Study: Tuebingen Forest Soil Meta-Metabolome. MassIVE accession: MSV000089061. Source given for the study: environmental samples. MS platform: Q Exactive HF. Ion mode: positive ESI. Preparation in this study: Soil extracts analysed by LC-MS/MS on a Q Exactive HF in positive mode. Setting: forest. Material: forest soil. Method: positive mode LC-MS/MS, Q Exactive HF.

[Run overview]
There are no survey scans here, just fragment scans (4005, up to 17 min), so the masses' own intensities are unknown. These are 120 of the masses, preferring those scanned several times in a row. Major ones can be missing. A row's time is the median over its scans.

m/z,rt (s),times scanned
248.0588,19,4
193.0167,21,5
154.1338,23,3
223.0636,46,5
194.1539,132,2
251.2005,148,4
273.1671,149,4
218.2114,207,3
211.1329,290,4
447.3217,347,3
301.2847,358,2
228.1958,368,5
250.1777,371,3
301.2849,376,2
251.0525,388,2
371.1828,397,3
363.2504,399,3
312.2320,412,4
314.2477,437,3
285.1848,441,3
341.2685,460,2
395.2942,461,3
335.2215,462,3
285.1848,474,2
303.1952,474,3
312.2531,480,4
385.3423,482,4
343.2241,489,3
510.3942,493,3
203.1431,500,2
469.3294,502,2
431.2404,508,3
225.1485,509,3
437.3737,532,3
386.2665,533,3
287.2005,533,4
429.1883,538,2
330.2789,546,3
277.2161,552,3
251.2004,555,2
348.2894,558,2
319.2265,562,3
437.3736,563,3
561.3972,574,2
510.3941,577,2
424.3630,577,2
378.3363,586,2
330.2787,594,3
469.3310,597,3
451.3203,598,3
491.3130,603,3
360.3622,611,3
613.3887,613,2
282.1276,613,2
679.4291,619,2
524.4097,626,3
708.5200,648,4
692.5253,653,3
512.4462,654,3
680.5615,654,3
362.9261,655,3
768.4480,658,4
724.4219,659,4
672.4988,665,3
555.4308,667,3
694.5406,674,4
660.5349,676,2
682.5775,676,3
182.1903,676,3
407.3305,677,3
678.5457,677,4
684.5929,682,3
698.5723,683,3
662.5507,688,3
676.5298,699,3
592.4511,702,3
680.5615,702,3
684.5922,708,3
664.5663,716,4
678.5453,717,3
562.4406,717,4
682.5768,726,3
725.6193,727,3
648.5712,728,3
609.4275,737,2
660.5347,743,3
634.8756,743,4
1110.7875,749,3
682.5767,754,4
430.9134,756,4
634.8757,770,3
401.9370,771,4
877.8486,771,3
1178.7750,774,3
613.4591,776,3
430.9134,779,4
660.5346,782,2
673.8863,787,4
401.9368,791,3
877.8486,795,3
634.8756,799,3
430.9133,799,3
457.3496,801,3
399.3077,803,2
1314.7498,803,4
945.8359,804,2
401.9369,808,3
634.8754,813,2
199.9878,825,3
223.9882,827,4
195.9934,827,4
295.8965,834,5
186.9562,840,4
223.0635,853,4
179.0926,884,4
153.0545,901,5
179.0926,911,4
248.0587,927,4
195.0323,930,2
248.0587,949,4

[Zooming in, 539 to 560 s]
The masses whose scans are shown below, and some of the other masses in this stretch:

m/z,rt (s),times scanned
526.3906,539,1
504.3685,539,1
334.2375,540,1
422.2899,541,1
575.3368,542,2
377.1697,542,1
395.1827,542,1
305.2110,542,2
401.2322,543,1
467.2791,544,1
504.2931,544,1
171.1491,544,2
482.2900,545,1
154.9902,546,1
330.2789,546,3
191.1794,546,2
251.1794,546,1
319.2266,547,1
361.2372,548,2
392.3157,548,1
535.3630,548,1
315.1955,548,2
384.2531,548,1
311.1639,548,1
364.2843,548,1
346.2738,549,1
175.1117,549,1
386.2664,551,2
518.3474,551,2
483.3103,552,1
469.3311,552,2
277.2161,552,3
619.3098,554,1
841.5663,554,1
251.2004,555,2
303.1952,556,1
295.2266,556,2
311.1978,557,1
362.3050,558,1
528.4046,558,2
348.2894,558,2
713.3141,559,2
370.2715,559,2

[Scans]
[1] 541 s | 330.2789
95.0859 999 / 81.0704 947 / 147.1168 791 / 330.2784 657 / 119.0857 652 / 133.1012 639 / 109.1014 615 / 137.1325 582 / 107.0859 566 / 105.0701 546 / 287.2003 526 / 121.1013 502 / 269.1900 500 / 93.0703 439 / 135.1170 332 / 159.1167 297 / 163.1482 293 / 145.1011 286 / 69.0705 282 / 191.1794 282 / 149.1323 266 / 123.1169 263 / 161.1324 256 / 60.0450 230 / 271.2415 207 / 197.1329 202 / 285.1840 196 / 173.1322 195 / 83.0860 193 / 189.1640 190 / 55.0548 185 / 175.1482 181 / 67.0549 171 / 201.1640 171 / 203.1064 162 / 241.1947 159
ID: The ion is C22H36NO+. Confidence 0.97.
Fragment ions: m/z 330.2784 precursor; m/z 271.2415 C20H31+; m/z 241.1947 C18H25+; m/z 201.1640 C15H21+; m/z 191.1794 C14H23+; m/z 189.1640 C14H21+; m/z 175.1482 C13H19+; m/z 173.1322 C13H17+; m/z 163.1482 C12H19+; m/z 161.1324 C12H17+; m/z 159.1167 C12H15+; m/z 149.1323 C11H17+; m/z 147.1168 C11H15+; m/z 145.1011 C11H13+; m/z 137.1325 C10H17+; m/z 123.1169 C9H15+; m/z 119.0857 C9H11+; m/z 109.1014 C8H13+; m/z 107.0859 C8H11+; m/z 105.0701 C8H9+; m/z 95.0859 C7H11+; m/z 93.0703 C7H9+; m/z 83.0860 C6H11+; m/z 81.0704 C6H9+; m/z 69.0705 C5H9+; m/z 67.0549 C5H7+; m/z 60.0450 C2H6NO+; m/z 55.0548 C4H7+

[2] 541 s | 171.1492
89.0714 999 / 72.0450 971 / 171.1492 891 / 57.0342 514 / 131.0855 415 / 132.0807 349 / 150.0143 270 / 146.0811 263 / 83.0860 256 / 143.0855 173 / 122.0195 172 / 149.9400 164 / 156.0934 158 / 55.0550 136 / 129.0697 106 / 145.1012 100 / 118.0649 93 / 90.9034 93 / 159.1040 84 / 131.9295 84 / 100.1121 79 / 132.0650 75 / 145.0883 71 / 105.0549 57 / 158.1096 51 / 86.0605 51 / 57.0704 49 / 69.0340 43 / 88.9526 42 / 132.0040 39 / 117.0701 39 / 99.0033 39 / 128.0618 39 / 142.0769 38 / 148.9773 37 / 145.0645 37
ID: Ion C9H19N2O+, likely [M+H]+ of C9H18N2O; structure open. Confidence 0.93.
Fragment ions: m/z 171.1492 precursor; m/z 100.1121 C6H14N+; m/z 89.0714 C3H9N2O+; m/z 86.0605 C4H8NO+; m/z 83.0860 C6H11+; m/z 72.0450 C3H6NO+; m/z 69.0340 C4H5O+; m/z 57.0704 C4H9+; m/z 57.0342 C3H5O+; m/z 55.0550 C4H7+

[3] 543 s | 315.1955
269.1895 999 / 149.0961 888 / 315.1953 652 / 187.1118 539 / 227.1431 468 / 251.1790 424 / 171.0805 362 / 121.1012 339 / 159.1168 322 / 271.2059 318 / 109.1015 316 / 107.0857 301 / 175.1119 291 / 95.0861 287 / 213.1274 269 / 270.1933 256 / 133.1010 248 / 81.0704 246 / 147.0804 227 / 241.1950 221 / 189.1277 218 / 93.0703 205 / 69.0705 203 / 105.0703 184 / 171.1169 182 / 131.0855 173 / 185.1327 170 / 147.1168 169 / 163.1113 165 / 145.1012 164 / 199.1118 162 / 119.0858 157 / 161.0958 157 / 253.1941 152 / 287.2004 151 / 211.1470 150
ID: The ion is C20H27O3+. Confidence 1.00.
Chance of each structure for C20H26O3 [M+H]+: 0.16 CC(C)c1ccc2c(c1)C(=O)CC1C(C)(C(=O)O)CCCC21C; 0.09 12-Oxograndiflorenic acid, C=C1CC23CCC4C(C)(C(=O)O)CCCC4(C)C2=CC(=O)C1C3; 0.75 none of these
Fragment ions: m/z 315.1953 precursor; m/z 287.2004 C19H27O2+; m/z 271.2059 C19H27O+; m/z 269.1895 C19H25O+; m/z 251.1790 C19H23+; m/z 241.1950 C18H25+; m/z 227.1431 C16H19O+; m/z 213.1274 C15H17O+; m/z 199.1118 C14H15O+; m/z 189.1277 C13H17O+; m/z 187.1118 C13H15O+; m/z 185.1327 C14H17+; m/z 175.1119 C12H15O+; m/z 171.1169 C13H15+; m/z 171.0805 C12H11O+; m/z 163.1113 C11H15O+; m/z 161.0958 C11H13O+; m/z 159.1168 C12H15+; m/z 149.0961 C10H13O+; m/z 147.1168 C11H15+; m/z 147.0804 C10H11O+; m/z 145.1012 C11H13+; m/z 131.0855 C10H11+; m/z 119.0858 C9H11+; m/z 109.1015 C8H13+; m/z 107.0857 C8H11+; m/z 105.0703 C8H9+; m/z 95.0861 C7H11+; m/z 93.0703 C7H9+; m/z 81.0704 C6H9+; m/z 69.0705 C5H9+

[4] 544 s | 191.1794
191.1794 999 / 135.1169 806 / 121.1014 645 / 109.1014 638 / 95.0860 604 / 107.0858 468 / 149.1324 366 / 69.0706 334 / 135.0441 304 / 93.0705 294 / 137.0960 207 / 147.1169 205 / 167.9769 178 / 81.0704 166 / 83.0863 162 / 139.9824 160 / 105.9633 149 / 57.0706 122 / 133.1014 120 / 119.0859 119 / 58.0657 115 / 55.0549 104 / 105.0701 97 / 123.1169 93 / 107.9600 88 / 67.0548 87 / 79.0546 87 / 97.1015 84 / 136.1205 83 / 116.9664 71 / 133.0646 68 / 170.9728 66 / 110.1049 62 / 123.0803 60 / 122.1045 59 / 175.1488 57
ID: The ion is C14H23+. Confidence 1.00.
Fragment ions: m/z 191.1794 precursor; m/z 175.1488 C13H19+; m/z 149.1324 C11H17+; m/z 147.1169 C11H15+; m/z 123.1169 C9H15+; m/z 119.0859 C9H11+; m/z 109.1014 C8H13+; m/z 107.0858 C8H11+; m/z 105.0701 C8H9+; m/z 97.1015 C7H13+; m/z 95.0860 C7H11+; m/z 93.0705 C7H9+; m/z 83.0863 C6H11+; m/z 81.0704 C6H9+; m/z 79.0546 C6H7+; m/z 69.0706 C5H9+; m/z 67.0548 C5H7+; m/z 57.0706 C4H9+; m/z 55.0549 C4H7+

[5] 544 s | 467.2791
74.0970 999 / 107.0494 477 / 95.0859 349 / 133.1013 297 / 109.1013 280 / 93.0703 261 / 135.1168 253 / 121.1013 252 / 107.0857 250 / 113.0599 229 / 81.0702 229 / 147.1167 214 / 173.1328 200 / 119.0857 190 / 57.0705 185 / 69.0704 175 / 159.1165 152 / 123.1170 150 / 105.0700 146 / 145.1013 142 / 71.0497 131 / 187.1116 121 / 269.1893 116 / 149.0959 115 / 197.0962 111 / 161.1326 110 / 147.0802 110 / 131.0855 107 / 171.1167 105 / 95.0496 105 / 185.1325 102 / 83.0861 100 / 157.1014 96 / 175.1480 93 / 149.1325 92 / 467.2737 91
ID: Tentative composition C29H39O5+. Confidence 0.57.
Fragment ions: m/z 197.0962 C14H13O+; m/z 187.1116 C13H15O+; m/z 185.1325 C14H17+; m/z 175.1480 C13H19+; m/z 173.1328 C13H17+; m/z 171.1167 C13H15+; m/z 161.1326 C12H17+; m/z 159.1165 C12H15+; m/z 157.1014 C12H13+; m/z 149.1325 C11H17+; m/z 149.0959 C10H13O+; m/z 147.1167 C11H15+; m/z 147.0802 C10H11O+; m/z 145.1013 C11H13+; m/z 131.0855 C10H11+; m/z 123.1170 C9H15+; m/z 119.0857 C9H11+; m/z 113.0599 C6H9O2+; m/z 109.1013 C8H13+; m/z 107.0857 C8H11+; m/z 107.0494 C7H7O+; m/z 105.0700 C8H9+; m/z 95.0859 C7H11+; m/z 95.0496 C6H7O+; m/z 93.0703 C7H9+; m/z 83.0861 C6H11+; m/z 81.0702 C6H9+; m/z 71.0497 C4H7O+; m/z 69.0704 C5H9+; m/z 57.0705 C4H9+

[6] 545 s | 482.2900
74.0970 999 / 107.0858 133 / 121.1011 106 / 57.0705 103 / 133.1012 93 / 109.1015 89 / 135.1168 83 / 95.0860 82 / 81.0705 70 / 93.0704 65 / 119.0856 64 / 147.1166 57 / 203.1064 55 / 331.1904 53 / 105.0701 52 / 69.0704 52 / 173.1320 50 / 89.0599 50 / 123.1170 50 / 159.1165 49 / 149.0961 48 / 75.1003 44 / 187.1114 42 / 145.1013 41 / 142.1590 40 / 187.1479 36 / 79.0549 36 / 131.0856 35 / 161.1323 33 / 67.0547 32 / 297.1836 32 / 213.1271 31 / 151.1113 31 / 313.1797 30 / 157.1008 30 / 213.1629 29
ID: Small ions: 147.1166 C11H15+, 119.0856 C9H11+, 109.1015 C8H13+, 107.0858 C8H11+, 105.0701 C8H9+, 95.0860 C7H11+, 93.0704 C7H9+, 89.0599 C4H9O2+, 69.0704 C5H9+.

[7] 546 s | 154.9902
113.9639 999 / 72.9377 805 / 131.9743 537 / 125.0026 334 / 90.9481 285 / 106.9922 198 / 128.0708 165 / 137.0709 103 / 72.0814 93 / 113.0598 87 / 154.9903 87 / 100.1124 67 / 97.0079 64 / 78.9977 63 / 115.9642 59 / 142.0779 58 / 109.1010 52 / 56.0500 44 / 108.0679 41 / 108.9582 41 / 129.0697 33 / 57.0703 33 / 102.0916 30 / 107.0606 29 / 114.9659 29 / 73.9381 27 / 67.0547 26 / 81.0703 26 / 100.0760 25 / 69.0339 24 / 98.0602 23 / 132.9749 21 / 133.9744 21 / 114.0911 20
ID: Likely iron adduct ion: FeC4H7N2O+. Confidence 0.90.

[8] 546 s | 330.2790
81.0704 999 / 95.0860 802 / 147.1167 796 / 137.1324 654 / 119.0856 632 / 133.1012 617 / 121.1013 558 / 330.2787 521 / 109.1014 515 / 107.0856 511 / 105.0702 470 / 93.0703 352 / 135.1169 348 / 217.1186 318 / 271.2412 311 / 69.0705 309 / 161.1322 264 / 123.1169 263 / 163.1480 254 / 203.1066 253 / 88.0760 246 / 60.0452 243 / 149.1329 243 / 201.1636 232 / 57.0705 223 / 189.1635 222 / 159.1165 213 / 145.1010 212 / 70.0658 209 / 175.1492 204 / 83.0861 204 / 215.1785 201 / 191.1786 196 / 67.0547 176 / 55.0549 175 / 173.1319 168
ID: The ion is C22H36NO+. Confidence 0.97. Class: Prenol lipids.
Fragment ions: m/z 330.2787 precursor; m/z 201.1636 C15H21+; m/z 189.1635 C14H21+; m/z 175.1492 C13H19+; m/z 173.1319 C13H17+; m/z 163.1480 C12H19+; m/z 161.1322 C12H17+; m/z 159.1165 C12H15+; m/z 149.1329 C11H17+; m/z 147.1167 C11H15+; m/z 145.1010 C11H13+; m/z 137.1324 C10H17+; m/z 123.1169 C9H15+; m/z 119.0856 C9H11+; m/z 109.1014 C8H13+; m/z 107.0856 C8H11+; m/z 105.0702 C8H9+; m/z 95.0860 C7H11+; m/z 93.0703 C7H9+; m/z 88.0760 C4H10NO+; m/z 83.0861 C6H11+; m/z 81.0704 C6H9+; m/z 70.0658 C4H8N+; m/z 69.0705 C5H9+; m/z 67.0547 C5H7+; m/z 60.0452 C2H6NO+; m/z 57.0705 C4H9+; m/z 55.0549 C4H7+

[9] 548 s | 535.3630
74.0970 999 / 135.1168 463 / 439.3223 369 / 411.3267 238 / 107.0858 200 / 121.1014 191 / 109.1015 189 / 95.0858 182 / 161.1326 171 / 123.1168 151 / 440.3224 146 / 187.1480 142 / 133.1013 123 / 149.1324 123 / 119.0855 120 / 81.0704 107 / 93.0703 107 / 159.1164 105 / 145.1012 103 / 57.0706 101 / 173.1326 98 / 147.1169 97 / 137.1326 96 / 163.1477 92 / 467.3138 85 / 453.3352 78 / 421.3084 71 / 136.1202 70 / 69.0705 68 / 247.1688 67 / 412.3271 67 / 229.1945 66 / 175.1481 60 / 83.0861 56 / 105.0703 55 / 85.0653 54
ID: Ion C31H51O7+, likely [M+H]+ of C31H50O7; structure open. Confidence 0.83.
Fragment ions: m/z 439.3223 C29H43O3+; m/z 411.3267 C28H43O2+; m/z 247.1688 C16H23O2+; m/z 229.1945 C17H25+; m/z 187.1480 C14H19+; m/z 175.1481 C13H19+; m/z 173.1326 C13H17+; m/z 163.1477 C12H19+; m/z 161.1326 C12H17+; m/z 159.1164 C12H15+; m/z 149.1324 C11H17+; m/z 147.1169 C11H15+; m/z 145.1012 C11H13+; m/z 137.1326 C10H17+; m/z 123.1168 C9H15+; m/z 119.0855 C9H11+; m/z 109.1015 C8H13+; m/z 107.0858 C8H11+; m/z 105.0703 C8H9+; m/z 95.0858 C7H11+; m/z 93.0703 C7H9+; m/z 85.0653 C5H9O+; m/z 83.0861 C6H11+; m/z 81.0704 C6H9+; m/z 69.0705 C5H9+; m/z 57.0706 C4H9+

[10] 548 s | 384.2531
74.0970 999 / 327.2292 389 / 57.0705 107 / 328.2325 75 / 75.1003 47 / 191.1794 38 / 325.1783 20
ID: Tentative composition C24H34NO3+. A better scan would help confirm this. Confidence 0.77.
Fragment ions: m/z 74.0970 C4H12N+; m/z 57.0705 C4H9+

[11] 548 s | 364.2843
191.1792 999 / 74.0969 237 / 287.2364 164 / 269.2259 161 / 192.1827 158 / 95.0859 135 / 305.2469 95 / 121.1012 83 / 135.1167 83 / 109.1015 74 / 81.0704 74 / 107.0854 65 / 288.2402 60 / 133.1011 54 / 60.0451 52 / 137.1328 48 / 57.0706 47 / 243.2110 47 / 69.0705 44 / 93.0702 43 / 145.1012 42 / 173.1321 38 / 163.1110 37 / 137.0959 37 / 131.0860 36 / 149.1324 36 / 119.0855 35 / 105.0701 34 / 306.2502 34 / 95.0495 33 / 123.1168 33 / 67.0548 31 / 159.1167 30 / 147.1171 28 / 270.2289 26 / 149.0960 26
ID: The ion is C22H38NO3+. Confidence 1.00.
Fragment ions: m/z 305.2469 C20H33O2+; m/z 287.2364 C20H31O+; m/z 269.2259 C20H29+; m/z 243.2110 C18H27+; m/z 191.1792 C14H23+; m/z 145.1012 C11H13+; m/z 137.1328 C10H17+; m/z 109.1015 C8H13+; m/z 107.0854 C8H11+; m/z 95.0859 C7H11+; m/z 93.0702 C7H9+; m/z 81.0704 C6H9+; m/z 69.0705 C5H9+; m/z 57.0706 C4H9+

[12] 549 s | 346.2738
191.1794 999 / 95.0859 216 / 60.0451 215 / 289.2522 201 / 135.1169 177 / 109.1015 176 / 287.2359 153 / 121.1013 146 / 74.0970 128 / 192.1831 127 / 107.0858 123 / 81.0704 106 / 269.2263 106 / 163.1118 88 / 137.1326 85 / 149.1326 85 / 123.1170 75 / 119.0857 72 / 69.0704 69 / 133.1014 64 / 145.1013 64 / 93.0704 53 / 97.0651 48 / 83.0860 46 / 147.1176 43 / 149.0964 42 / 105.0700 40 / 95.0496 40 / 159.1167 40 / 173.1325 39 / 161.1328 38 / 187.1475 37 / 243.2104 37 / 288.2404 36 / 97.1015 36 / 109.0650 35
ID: Tentative composition C22H36NO2+. Confidence 0.79.
Fragment ions: m/z 289.2522 C20H33O+; m/z 269.2263 C20H29+; m/z 191.1794 C14H23+; m/z 163.1118 C11H15O+; m/z 149.1326 C11H17+; m/z 149.0964 C10H13O+; m/z 147.1176 C11H15+; m/z 145.1013 C11H13+; m/z 137.1326 C10H17+; m/z 123.1170 C9H15+; m/z 119.0857 C9H11+; m/z 109.1015 C8H13+; m/z 107.0858 C8H11+; m/z 105.0700 C8H9+; m/z 97.0651 C6H9O+; m/z 95.0859 C7H11+; m/z 93.0704 C7H9+; m/z 83.0860 C6H11+; m/z 81.0704 C6H9+; m/z 74.0970 C4H12N+; m/z 69.0704 C5H9+; m/z 60.0451 C2H6NO+

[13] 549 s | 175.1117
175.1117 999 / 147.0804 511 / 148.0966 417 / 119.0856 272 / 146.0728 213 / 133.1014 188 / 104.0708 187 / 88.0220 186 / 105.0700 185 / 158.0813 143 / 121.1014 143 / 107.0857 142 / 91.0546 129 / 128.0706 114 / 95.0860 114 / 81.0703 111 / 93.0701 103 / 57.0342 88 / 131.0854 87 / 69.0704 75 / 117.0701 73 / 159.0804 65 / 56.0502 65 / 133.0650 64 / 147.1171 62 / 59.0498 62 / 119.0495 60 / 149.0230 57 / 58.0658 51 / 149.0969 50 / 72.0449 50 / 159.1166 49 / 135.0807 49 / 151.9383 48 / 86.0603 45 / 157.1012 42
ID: Tentative composition C12H15O+. Confidence 0.86.
Fragment ions: m/z 175.1117 precursor; m/z 159.0804 C11H11O+; m/z 157.1012 C12H13+; m/z 149.0969 C10H13O+; m/z 147.1171 C11H15+; m/z 147.0804 C10H11O+; m/z 146.0728 C10H10O+•; m/z 135.0807 C9H11O+; m/z 133.0650 C9H9O+; m/z 131.0854 C10H11+; m/z 119.0856 C9H11+; m/z 119.0495 C8H7O+; m/z 117.0701 C9H9+; m/z 107.0857 C8H11+; m/z 105.0700 C8H9+; m/z 95.0860 C7H11+; m/z 93.0701 C7H9+; m/z 91.0546 C7H7+; m/z 81.0703 C6H9+; m/z 69.0704 C5H9+; m/z 59.0498 C3H7O+; m/z 57.0342 C3H5O+

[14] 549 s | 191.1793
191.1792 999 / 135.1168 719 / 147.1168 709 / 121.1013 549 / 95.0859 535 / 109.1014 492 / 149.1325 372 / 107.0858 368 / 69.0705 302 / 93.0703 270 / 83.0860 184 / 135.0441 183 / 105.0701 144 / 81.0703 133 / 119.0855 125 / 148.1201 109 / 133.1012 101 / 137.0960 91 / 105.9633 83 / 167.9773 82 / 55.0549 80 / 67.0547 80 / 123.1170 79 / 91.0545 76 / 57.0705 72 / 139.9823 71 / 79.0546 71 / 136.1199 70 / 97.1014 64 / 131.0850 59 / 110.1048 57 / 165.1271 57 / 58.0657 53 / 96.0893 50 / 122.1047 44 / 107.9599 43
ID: The ion is C14H23+. Confidence 1.00.
Fragment ions: m/z 191.1792 precursor; m/z 149.1325 C11H17+; m/z 147.1168 C11H15+; m/z 123.1170 C9H15+; m/z 119.0855 C9H11+; m/z 109.1014 C8H13+; m/z 107.0858 C8H11+; m/z 105.0701 C8H9+; m/z 97.1014 C7H13+; m/z 95.0859 C7H11+; m/z 93.0703 C7H9+; m/z 91.0545 C7H7+; m/z 83.0860 C6H11+; m/z 81.0703 C6H9+; m/z 79.0546 C6H7+; m/z 69.0705 C5H9+; m/z 67.0547 C5H7+; m/z 57.0705 C4H9+; m/z 55.0549 C4H7+

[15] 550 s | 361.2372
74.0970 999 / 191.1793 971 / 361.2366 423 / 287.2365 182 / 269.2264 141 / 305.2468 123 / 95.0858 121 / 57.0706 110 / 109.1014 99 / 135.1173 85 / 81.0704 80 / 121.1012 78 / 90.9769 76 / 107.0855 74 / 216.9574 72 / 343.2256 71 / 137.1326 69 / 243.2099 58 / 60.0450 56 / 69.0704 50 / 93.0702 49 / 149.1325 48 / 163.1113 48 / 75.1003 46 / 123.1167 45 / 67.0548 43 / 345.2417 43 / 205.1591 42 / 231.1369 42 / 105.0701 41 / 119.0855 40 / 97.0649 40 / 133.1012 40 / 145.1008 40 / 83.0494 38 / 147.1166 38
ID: Ion C22H33O4+, likely [M+H]+ of C22H32O4; structure open. Confidence 0.91.
Fragment ions: m/z 361.2366 precursor; m/z 287.2365 C20H31O+; m/z 269.2264 C20H29+; m/z 205.1591 C14H21O+; m/z 191.1793 C14H23+; m/z 163.1113 C11H15O+; m/z 149.1325 C11H17+; m/z 137.1326 C10H17+; m/z 123.1167 C9H15+; m/z 119.0855 C9H11+; m/z 109.1014 C8H13+; m/z 107.0855 C8H11+; m/z 105.0701 C8H9+; m/z 97.0649 C6H9O+; m/z 95.0858 C7H11+; m/z 93.0702 C7H9+; m/z 81.0704 C6H9+; m/z 69.0704 C5H9+; m/z 67.0548 C5H7+; m/z 57.0706 C4H9+

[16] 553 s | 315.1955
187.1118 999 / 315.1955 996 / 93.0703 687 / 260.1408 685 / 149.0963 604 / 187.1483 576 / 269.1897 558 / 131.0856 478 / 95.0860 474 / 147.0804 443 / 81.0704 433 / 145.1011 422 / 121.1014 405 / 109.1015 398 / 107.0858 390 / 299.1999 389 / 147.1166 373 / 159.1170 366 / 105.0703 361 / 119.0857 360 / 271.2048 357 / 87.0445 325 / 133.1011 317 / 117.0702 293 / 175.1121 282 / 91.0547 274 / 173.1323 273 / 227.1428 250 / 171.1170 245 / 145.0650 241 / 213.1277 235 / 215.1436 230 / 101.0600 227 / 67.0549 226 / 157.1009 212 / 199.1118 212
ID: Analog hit: FA 20:5;O | [M+H-H2O]+ | delta +13.9793 | +O -H2. Ion formula C20H27O3+. The link is tentative.
Fragment ions: m/z 315.1955 precursor; m/z 215.1436 C15H19O+; m/z 213.1277 C15H17O+; m/z 199.1118 C14H15O+; m/z 187.1483 C14H19+; m/z 187.1118 C13H15O+; m/z 175.1121 C12H15O+; m/z 173.1323 C13H17+; m/z 171.1170 C13H15+; m/z 159.1170 C12H15+; m/z 157.1009 C12H13+; m/z 149.0963 C10H13O+; m/z 147.1166 C11H15+; m/z 147.0804 C10H11O+; m/z 145.1011 C11H13+; m/z 145.0650 C10H9O+; m/z 131.0856 C10H11+; m/z 119.0857 C9H11+; m/z 117.0702 C9H9+; m/z 109.1015 C8H13+; m/z 107.0858 C8H11+; m/z 105.0703 C8H9+; m/z 95.0860 C7H11+; m/z 93.0703 C7H9+; m/z 91.0547 C7H7+; m/z 81.0704 C6H9+; m/z 67.0549 C5H7+

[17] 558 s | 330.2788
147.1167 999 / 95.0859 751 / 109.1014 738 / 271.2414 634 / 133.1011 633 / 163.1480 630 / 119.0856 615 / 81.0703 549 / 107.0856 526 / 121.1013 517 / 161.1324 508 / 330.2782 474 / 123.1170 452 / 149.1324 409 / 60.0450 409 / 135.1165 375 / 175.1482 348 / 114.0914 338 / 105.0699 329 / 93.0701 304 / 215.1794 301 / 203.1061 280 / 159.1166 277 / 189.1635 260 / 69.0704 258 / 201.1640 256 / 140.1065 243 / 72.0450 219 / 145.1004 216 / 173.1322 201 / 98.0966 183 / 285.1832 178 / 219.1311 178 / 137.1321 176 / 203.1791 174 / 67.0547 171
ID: The ion is C22H36NO+. Confidence 0.97.
Fragment ions: m/z 330.2782 precursor; m/z 271.2414 C20H31+; m/z 215.1794 C16H23+; m/z 203.1791 C15H23+; m/z 201.1640 C15H21+; m/z 189.1635 C14H21+; m/z 175.1482 C13H19+; m/z 173.1322 C13H17+; m/z 163.1480 C12H19+; m/z 161.1324 C12H17+; m/z 159.1166 C12H15+; m/z 149.1324 C11H17+; m/z 147.1167 C11H15+; m/z 145.1004 C11H13+; m/z 140.1065 C8H14NO+; m/z 137.1321 C10H17+; m/z 123.1170 C9H15+; m/z 119.0856 C9H11+; m/z 114.0914 C6H12NO+; m/z 109.1014 C8H13+; m/z 107.0856 C8H11+; m/z 105.0699 C8H9+; m/z 98.0966 C6H12N+; m/z 95.0859 C7H11+; m/z 93.0701 C7H9+; m/z 81.0703 C6H9+; m/z 72.0450 C3H6NO+; m/z 69.0704 C5H9+; m/z 67.0547 C5H7+; m/z 60.0450 C2H6NO+

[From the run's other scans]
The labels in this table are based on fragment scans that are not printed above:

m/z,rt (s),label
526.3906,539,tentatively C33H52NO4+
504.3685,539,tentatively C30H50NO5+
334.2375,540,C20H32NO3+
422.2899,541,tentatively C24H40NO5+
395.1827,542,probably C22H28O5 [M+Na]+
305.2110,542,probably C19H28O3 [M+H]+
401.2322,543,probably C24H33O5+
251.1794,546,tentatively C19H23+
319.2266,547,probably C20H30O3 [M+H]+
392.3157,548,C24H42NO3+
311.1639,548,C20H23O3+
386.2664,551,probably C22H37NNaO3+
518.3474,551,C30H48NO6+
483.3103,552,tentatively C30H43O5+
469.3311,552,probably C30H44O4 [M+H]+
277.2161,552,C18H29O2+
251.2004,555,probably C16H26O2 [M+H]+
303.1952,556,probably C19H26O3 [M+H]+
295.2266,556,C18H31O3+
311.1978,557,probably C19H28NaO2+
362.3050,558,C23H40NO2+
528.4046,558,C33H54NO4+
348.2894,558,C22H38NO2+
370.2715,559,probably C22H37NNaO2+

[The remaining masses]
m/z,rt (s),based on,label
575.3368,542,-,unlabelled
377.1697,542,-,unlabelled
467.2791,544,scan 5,tentatively C29H39O5+
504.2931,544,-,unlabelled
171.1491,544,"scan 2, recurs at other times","probably C9H18N2O [M+H]+ (perhaps background, or a peak's tail)"
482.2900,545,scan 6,unlabelled
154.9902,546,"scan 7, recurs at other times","probably an iron adduct ion (perhaps background, or a peak's tail)"
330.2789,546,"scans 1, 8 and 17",C22H36NO+
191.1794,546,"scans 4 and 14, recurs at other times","C14H23+ (perhaps background, or a peak's tail)"
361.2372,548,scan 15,probably C22H32O4 [M+H]+
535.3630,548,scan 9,probably C31H50O7 [M+H]+
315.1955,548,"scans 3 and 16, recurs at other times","C20H27O3+ (perhaps background, or a peak's tail)"
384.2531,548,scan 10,tentatively C24H34NO3+
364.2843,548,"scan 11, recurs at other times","C22H38NO3+ (perhaps background, or a peak's tail)"
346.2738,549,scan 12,tentatively C22H36NO2+
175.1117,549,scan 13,tentatively C12H15O+
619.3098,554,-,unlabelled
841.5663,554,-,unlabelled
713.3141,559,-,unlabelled